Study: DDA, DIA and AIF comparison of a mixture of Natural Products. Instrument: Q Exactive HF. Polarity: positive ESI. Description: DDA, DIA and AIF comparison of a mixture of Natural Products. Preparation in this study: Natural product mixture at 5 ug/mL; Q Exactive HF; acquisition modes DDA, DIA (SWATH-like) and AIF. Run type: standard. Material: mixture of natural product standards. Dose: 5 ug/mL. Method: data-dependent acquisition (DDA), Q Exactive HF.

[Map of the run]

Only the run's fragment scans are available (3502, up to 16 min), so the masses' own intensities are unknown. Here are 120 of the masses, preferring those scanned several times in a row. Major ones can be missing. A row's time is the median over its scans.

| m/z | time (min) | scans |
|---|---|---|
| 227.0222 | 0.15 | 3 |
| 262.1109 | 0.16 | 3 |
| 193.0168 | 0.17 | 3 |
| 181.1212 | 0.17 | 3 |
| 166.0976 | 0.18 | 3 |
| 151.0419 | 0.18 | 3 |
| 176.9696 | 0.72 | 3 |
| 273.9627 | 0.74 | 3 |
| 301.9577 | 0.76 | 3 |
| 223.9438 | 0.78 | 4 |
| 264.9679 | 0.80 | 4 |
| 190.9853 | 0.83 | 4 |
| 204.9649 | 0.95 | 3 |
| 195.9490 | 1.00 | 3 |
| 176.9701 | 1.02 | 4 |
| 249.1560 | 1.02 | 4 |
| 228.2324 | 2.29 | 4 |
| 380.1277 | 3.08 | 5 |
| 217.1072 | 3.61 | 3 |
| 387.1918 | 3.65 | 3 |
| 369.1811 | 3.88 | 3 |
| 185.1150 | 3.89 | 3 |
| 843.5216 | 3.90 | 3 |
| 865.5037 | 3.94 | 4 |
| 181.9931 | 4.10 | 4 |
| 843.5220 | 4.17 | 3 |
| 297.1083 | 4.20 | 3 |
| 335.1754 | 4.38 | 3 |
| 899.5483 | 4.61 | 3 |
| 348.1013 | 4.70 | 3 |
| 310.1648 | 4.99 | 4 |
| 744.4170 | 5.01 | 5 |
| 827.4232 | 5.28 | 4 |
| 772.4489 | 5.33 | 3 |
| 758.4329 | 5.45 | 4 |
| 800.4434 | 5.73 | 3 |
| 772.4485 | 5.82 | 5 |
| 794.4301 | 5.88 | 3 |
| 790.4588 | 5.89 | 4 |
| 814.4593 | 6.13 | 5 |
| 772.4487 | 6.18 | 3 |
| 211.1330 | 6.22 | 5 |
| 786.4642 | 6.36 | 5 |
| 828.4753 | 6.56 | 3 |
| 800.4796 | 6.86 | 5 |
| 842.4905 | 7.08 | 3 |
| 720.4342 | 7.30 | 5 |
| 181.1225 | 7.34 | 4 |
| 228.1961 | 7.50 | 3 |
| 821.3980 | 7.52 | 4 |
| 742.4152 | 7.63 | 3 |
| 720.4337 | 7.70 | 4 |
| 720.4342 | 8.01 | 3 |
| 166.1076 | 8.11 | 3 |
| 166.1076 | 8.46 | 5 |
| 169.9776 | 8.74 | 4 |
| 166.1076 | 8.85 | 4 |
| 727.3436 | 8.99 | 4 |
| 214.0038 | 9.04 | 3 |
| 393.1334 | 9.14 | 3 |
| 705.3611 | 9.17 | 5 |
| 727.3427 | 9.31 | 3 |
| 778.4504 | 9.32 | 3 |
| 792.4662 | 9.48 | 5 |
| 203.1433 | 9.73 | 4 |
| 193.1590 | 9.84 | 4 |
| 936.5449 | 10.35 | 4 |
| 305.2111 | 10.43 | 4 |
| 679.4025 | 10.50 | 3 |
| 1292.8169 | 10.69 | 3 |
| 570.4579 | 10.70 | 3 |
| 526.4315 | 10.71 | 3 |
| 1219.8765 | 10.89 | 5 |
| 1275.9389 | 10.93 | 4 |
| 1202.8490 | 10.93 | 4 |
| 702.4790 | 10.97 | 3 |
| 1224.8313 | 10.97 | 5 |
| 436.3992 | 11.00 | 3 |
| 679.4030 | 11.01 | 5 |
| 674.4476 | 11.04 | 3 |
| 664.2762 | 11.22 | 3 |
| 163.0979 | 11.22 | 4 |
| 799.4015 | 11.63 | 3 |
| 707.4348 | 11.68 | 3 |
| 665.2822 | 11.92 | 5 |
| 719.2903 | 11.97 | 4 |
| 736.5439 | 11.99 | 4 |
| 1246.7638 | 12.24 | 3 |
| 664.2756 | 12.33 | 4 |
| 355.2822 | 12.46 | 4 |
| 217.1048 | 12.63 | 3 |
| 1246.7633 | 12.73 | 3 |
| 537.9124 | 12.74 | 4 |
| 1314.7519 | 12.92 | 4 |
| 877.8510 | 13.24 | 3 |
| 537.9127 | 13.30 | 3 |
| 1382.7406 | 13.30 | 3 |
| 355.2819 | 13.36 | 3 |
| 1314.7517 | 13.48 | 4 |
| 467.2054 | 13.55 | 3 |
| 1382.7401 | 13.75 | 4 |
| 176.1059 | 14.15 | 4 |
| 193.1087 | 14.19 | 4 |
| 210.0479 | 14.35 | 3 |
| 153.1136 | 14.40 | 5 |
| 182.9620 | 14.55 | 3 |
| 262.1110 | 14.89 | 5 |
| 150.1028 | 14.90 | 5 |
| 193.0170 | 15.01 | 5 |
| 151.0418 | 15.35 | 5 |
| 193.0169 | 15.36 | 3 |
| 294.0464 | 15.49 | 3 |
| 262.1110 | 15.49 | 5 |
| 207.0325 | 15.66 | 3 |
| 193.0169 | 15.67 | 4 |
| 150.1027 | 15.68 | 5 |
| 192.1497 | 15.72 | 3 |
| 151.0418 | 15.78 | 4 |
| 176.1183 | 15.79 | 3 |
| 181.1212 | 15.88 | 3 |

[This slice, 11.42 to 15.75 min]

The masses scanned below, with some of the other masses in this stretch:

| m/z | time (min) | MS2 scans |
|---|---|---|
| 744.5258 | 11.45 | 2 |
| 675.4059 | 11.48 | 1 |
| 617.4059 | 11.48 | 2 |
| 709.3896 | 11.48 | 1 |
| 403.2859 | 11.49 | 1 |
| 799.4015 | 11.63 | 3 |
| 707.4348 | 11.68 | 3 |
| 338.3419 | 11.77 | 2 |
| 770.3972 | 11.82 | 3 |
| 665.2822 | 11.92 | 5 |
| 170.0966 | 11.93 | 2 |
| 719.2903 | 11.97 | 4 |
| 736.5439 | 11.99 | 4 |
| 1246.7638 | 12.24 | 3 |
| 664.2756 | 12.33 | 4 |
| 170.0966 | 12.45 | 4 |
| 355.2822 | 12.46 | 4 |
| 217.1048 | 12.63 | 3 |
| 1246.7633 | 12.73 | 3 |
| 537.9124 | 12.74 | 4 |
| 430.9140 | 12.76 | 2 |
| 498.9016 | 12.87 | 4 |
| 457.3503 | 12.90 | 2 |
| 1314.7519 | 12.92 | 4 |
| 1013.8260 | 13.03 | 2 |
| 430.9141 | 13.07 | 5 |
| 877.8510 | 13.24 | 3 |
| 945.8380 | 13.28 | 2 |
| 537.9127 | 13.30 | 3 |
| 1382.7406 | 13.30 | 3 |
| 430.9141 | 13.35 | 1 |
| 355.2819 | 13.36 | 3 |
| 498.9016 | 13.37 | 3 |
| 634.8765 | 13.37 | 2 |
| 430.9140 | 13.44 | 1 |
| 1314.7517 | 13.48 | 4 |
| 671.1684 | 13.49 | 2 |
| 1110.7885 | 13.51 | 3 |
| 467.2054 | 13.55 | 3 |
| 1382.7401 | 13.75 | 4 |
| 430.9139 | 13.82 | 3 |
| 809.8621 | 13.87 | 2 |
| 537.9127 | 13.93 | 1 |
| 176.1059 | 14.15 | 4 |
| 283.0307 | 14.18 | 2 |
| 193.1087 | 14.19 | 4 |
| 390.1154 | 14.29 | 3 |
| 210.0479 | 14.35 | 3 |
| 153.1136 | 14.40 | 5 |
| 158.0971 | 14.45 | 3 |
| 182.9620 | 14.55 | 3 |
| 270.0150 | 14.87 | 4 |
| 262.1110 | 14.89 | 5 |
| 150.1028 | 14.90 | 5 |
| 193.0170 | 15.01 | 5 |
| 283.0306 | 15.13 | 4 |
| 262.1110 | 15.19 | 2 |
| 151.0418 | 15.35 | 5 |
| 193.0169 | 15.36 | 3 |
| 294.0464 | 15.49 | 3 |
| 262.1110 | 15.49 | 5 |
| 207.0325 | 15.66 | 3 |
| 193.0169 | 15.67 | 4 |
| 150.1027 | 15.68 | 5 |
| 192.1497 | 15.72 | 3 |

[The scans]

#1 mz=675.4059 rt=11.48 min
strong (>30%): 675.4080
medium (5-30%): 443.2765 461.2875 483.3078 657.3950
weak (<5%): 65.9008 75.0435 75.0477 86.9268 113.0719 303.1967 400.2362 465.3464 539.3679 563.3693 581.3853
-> Likely formula C36H60O10 ([M+Na]+, ion C36H60NaO10+). Estimated probability 0.90.
Chance of each structure for C36H60O10 [M+Na]+: CCC1(C2OC(C3OC(C)(O)C(C)CC3C)CC2C)C=CC(C2(C)CCC3(CC(O)C(C)C(C(C)C(OC)C(C)C(=O)O)O3)O2)O1 (in silico): 0.15; CCC12CCC(O1)C1(C)CCC3(CC(O)C(C)C(O3)C(C)C(OC)C(C)C(=O)OCC3(O)OC(C(C)CC3C)C3CC(C)C2O3)O1: 0.08; not listed: 0.77
Peak assignments: 75.0435: C3H7O2+; 303.1967: C19H27O3+; 443.2765: C25H40NaO5+; 461.2875: C25H42NaO6+; 483.3078: C28H44NaO5+ (loss of C8H16O5); 581.3853: C36H53O6+; 675.4080: C36H60NaO10+ (precursor)

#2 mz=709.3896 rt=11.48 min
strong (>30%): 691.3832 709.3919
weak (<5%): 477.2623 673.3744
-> Likely formula C39H58O10 ([M+Na]+, ion C39H58NaO10+). Estimated probability 0.96. Likely class: Steroids and steroid derivatives.
Peak assignments: 477.2623: C28H38NaO5+; 691.3832: C39H56NaO9+ (loss of H2O); 709.3919: C39H58NaO10+ (precursor)

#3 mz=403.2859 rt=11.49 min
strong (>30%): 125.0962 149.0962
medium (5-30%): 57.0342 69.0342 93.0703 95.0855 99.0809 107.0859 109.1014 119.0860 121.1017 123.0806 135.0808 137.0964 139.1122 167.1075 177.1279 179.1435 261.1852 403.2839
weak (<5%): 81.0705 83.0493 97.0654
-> Composition C25H39O4+; not identified further. Estimated probability 0.94.
Peak assignments: 57.0342: C3H5O+; 69.0342: C4H5O+; 81.0705: C6H9+; 83.0493: C5H7O+; 93.0703: C7H9+; 95.0855: C7H11+; 97.0654: C6H9O+; 99.0809: C6H11O+; 107.0859: C8H11+; 109.1014: C8H13+; 119.0860: C9H11+; 121.1017: C9H13+; 123.0806: C8H11O+; 125.0962: C8H13O+; 135.0808: C9H11O+; 137.0964: C9H13O+; 139.1122: C9H15O+; 149.0962: C10H13O+; 167.1075: C10H15O2+; 177.1279: C12H17O+; 179.1435: C12H19O+; 261.1852: C17H25O2+ (loss of C8H14O2); 403.2839: C25H39O4+ (precursor)

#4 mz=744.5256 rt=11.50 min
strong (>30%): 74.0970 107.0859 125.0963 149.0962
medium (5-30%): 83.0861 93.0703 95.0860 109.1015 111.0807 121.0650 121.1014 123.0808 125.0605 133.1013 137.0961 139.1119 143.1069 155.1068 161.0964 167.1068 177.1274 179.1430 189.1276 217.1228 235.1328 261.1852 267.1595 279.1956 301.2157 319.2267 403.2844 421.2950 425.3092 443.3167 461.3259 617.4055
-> Composition C40H74NO11+; not identified further. Estimated probability 0.99.
Peak assignments: 83.0861: C6H11+; 93.0703: C7H9+; 95.0860: C7H11+; 107.0859: C8H11+; 109.1015: C8H13+; 111.0807: C7H11O+; 121.0650: C8H9O+; 121.1014: C9H13+; 123.0808: C8H11O+; 125.0605: C7H9O2+; 125.0963: C8H13O+; 133.1013: C10H13+; 137.0961: C9H13O+; 139.1119: C9H15O+; 143.1069: C8H15O2+; 149.0962: C10H13O+; 155.1068: C9H15O2+; 161.0964: C11H13O+; 167.1068: C10H15O2+; 177.1274: C12H17O+; 179.1430: C12H19O+; 189.1276: C13H17O+; 217.1228: C14H17O2+; 235.1328: C14H19O3+; 261.1852: C17H25O2+; 267.1595: C15H23O4+; 279.1956: C17H27O3+; 301.2157: C20H29O2+; 319.2267: C20H31O3+; 403.2844: C25H39O4+; 421.2950: C25H41O5+

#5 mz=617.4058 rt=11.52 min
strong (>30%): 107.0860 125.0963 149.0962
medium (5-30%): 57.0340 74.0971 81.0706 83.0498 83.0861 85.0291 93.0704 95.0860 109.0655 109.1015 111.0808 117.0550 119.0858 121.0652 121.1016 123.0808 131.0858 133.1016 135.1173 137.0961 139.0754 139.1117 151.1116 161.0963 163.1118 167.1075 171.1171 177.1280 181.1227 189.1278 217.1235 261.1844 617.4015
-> Tentative composition C36H57O8+. Estimated probability 0.58.
Peak assignments: 57.0340: C3H5O+; 81.0706: C6H9+; 83.0498: C5H7O+; 83.0861: C6H11+; 85.0291: C4H5O2+; 93.0704: C7H9+; 95.0860: C7H11+; 107.0860: C8H11+; 109.0655: C7H9O+; 109.1015: C8H13+; 111.0808: C7H11O+; 117.0550: C5H9O3+; 119.0858: C9H11+; 121.0652: C8H9O+; 121.1016: C9H13+; 123.0808: C8H11O+; 125.0963: C8H13O+; 131.0858: C10H11+; 133.1016: C10H13+; 135.1173: C10H15+; 137.0961: C9H13O+; 139.0754: C8H11O2+; 139.1117: C9H15O+; 149.0962: C10H13O+; 151.1116: C10H15O+; 161.0963: C11H13O+; 163.1118: C11H15O+; 167.1075: C10H15O2+; 171.1171: C13H15+; 177.1280: C12H17O+; 181.1227: C11H17O2+; 189.1278: C13H17O+; 217.1235: C14H17O2+; 261.1844: C17H25O2+; 617.4015: C36H57O8+ (precursor)

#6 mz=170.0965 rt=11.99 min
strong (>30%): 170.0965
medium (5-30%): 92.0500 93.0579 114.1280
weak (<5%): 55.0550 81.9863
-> Composition C12H12N+; not identified further. Estimated probability 1.00. Likely class: Benzene and substituted derivatives.
Peak assignments: 55.0550: C4H7+ (loss of C8H5N); 92.0500: C6H6N+ (loss of C6H6); 93.0579: C6H7N+•; 170.0965: C12H12N+ (precursor)

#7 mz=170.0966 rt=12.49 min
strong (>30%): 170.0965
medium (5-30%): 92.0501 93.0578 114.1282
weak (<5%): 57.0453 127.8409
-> Composition C12H12N+; not identified further. Estimated probability 1.00. Likely class: Benzene and substituted derivatives.
Peak assignments: 92.0501: C6H6N+ (loss of C6H6); 93.0578: C6H7N+•; 170.0965: C12H12N+ (precursor)

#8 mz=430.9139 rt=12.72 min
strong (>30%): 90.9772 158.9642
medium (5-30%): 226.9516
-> Reads as salt cluster ion. Estimated probability 0.84.

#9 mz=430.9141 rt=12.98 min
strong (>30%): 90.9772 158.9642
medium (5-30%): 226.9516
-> Reads as salt cluster ion. Estimated probability 0.84.

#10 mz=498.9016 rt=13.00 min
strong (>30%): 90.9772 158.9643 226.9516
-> Reads as salt cluster ion. Estimated probability 0.96.

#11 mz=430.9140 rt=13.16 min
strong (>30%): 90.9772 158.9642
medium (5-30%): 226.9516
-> Reads as salt cluster ion. Estimated probability 0.84.

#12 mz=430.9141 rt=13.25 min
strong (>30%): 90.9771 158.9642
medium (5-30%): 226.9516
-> Reads as salt cluster ion. Estimated probability 0.84.

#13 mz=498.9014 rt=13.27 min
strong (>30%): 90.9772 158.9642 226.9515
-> Reads as salt cluster ion. Estimated probability 0.96.

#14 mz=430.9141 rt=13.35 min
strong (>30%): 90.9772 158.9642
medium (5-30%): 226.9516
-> Reads as salt cluster ion. Estimated probability 0.84.

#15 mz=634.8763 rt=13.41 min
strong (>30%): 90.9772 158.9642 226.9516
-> Reads as salt cluster ion. Estimated probability 0.80.

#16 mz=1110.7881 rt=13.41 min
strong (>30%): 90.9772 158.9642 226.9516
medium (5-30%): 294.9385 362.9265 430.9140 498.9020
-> Reads as salt cluster ion. Estimated probability 0.89.

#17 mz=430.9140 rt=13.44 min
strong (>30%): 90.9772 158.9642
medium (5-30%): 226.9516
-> Reads as salt cluster ion. Estimated probability 0.84.

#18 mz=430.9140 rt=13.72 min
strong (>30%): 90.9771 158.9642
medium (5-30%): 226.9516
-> Reads as salt cluster ion. Estimated probability 0.84.

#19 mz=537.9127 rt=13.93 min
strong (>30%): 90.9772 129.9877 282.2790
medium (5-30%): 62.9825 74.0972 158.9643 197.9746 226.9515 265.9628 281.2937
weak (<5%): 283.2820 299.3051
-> Reads as inorganic or metal-containing ion. Estimated probability 0.80.

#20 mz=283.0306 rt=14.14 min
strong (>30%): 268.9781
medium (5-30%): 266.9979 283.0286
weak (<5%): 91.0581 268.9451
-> Reads as inorganic or metal-containing ion. Estimated probability 0.80.

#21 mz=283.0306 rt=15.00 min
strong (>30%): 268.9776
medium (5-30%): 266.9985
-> Reads as inorganic or metal-containing ion. Estimated probability 0.80.

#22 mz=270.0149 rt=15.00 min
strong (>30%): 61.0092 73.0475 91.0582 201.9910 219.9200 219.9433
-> Reads as siloxane background ion. This scan alone may not settle the call. Estimated probability 0.85.

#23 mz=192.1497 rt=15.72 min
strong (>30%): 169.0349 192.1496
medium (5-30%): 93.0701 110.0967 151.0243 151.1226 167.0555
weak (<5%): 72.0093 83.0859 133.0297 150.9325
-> Tentative composition C11H18N3+.

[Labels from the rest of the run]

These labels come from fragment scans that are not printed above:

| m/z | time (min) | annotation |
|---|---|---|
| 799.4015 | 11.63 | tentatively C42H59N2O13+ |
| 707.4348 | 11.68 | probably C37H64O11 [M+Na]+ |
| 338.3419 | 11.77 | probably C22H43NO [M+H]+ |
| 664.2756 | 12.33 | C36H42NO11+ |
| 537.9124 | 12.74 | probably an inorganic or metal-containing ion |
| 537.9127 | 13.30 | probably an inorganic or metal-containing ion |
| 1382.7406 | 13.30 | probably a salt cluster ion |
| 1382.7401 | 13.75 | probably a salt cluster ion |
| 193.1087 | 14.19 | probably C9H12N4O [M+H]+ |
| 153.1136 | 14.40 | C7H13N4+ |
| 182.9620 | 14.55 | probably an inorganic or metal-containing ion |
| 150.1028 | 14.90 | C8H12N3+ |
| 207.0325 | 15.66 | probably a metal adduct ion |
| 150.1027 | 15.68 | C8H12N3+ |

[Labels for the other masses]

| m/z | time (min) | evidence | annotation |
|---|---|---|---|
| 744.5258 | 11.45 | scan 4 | C40H74NO11+ |
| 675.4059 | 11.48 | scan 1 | probably C36H60O10 [M+Na]+ |
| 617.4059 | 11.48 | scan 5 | tentatively C36H57O8+ |
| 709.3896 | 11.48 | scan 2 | probably C39H58O10 [M+Na]+ |
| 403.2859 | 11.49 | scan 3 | C25H39O4+ |
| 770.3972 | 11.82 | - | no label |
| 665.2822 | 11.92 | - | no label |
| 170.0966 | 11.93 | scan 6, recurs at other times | C12H12N+ (perhaps background, or a peak's tail) |
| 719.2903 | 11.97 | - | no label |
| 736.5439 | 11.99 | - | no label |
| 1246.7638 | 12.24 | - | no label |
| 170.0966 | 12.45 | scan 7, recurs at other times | C12H12N+ (perhaps background, or a peak's tail) |
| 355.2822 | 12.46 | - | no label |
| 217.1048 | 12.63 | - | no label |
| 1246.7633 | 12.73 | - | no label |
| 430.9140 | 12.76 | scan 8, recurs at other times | probably a salt cluster ion (perhaps background, or a peak's tail) |
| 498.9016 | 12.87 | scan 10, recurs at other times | probably a salt cluster ion (perhaps background, or a peak's tail) |
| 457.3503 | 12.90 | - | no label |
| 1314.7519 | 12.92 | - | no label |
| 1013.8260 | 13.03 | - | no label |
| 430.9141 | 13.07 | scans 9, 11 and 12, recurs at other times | probably a salt cluster ion (perhaps background, or a peak's tail) |
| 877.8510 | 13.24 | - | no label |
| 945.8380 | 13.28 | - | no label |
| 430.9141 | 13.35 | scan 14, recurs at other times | probably a salt cluster ion (perhaps background, or a peak's tail) |
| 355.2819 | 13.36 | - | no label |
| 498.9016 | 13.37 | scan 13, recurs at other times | probably a salt cluster ion (perhaps background, or a peak's tail) |
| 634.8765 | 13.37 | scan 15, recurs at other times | probably a salt cluster ion (perhaps background, or a peak's tail) |
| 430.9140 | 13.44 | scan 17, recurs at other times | probably a salt cluster ion (perhaps background, or a peak's tail) |
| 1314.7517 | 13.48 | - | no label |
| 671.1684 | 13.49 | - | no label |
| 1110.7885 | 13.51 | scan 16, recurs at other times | probably a salt cluster ion (perhaps background, or a peak's tail) |
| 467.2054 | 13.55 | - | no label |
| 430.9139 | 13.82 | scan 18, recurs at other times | probably a salt cluster ion (perhaps background, or a peak's tail) |
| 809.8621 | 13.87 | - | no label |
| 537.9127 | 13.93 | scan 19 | probably an inorganic or metal-containing ion |
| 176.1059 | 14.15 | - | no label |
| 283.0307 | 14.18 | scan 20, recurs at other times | probably an inorganic or metal-containing ion (perhaps background, or a peak's tail) |
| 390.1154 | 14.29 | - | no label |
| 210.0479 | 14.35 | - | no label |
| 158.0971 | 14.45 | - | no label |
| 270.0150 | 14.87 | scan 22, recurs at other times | probably a siloxane background ion (perhaps background, or a peak's tail) |
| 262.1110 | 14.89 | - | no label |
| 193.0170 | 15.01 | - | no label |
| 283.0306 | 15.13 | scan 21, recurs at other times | probably an inorganic or metal-containing ion (perhaps background, or a peak's tail) |
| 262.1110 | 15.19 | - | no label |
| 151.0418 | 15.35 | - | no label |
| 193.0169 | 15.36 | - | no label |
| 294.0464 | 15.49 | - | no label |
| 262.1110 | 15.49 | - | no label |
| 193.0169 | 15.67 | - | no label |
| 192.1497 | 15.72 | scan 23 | tentatively C11H18N3+ |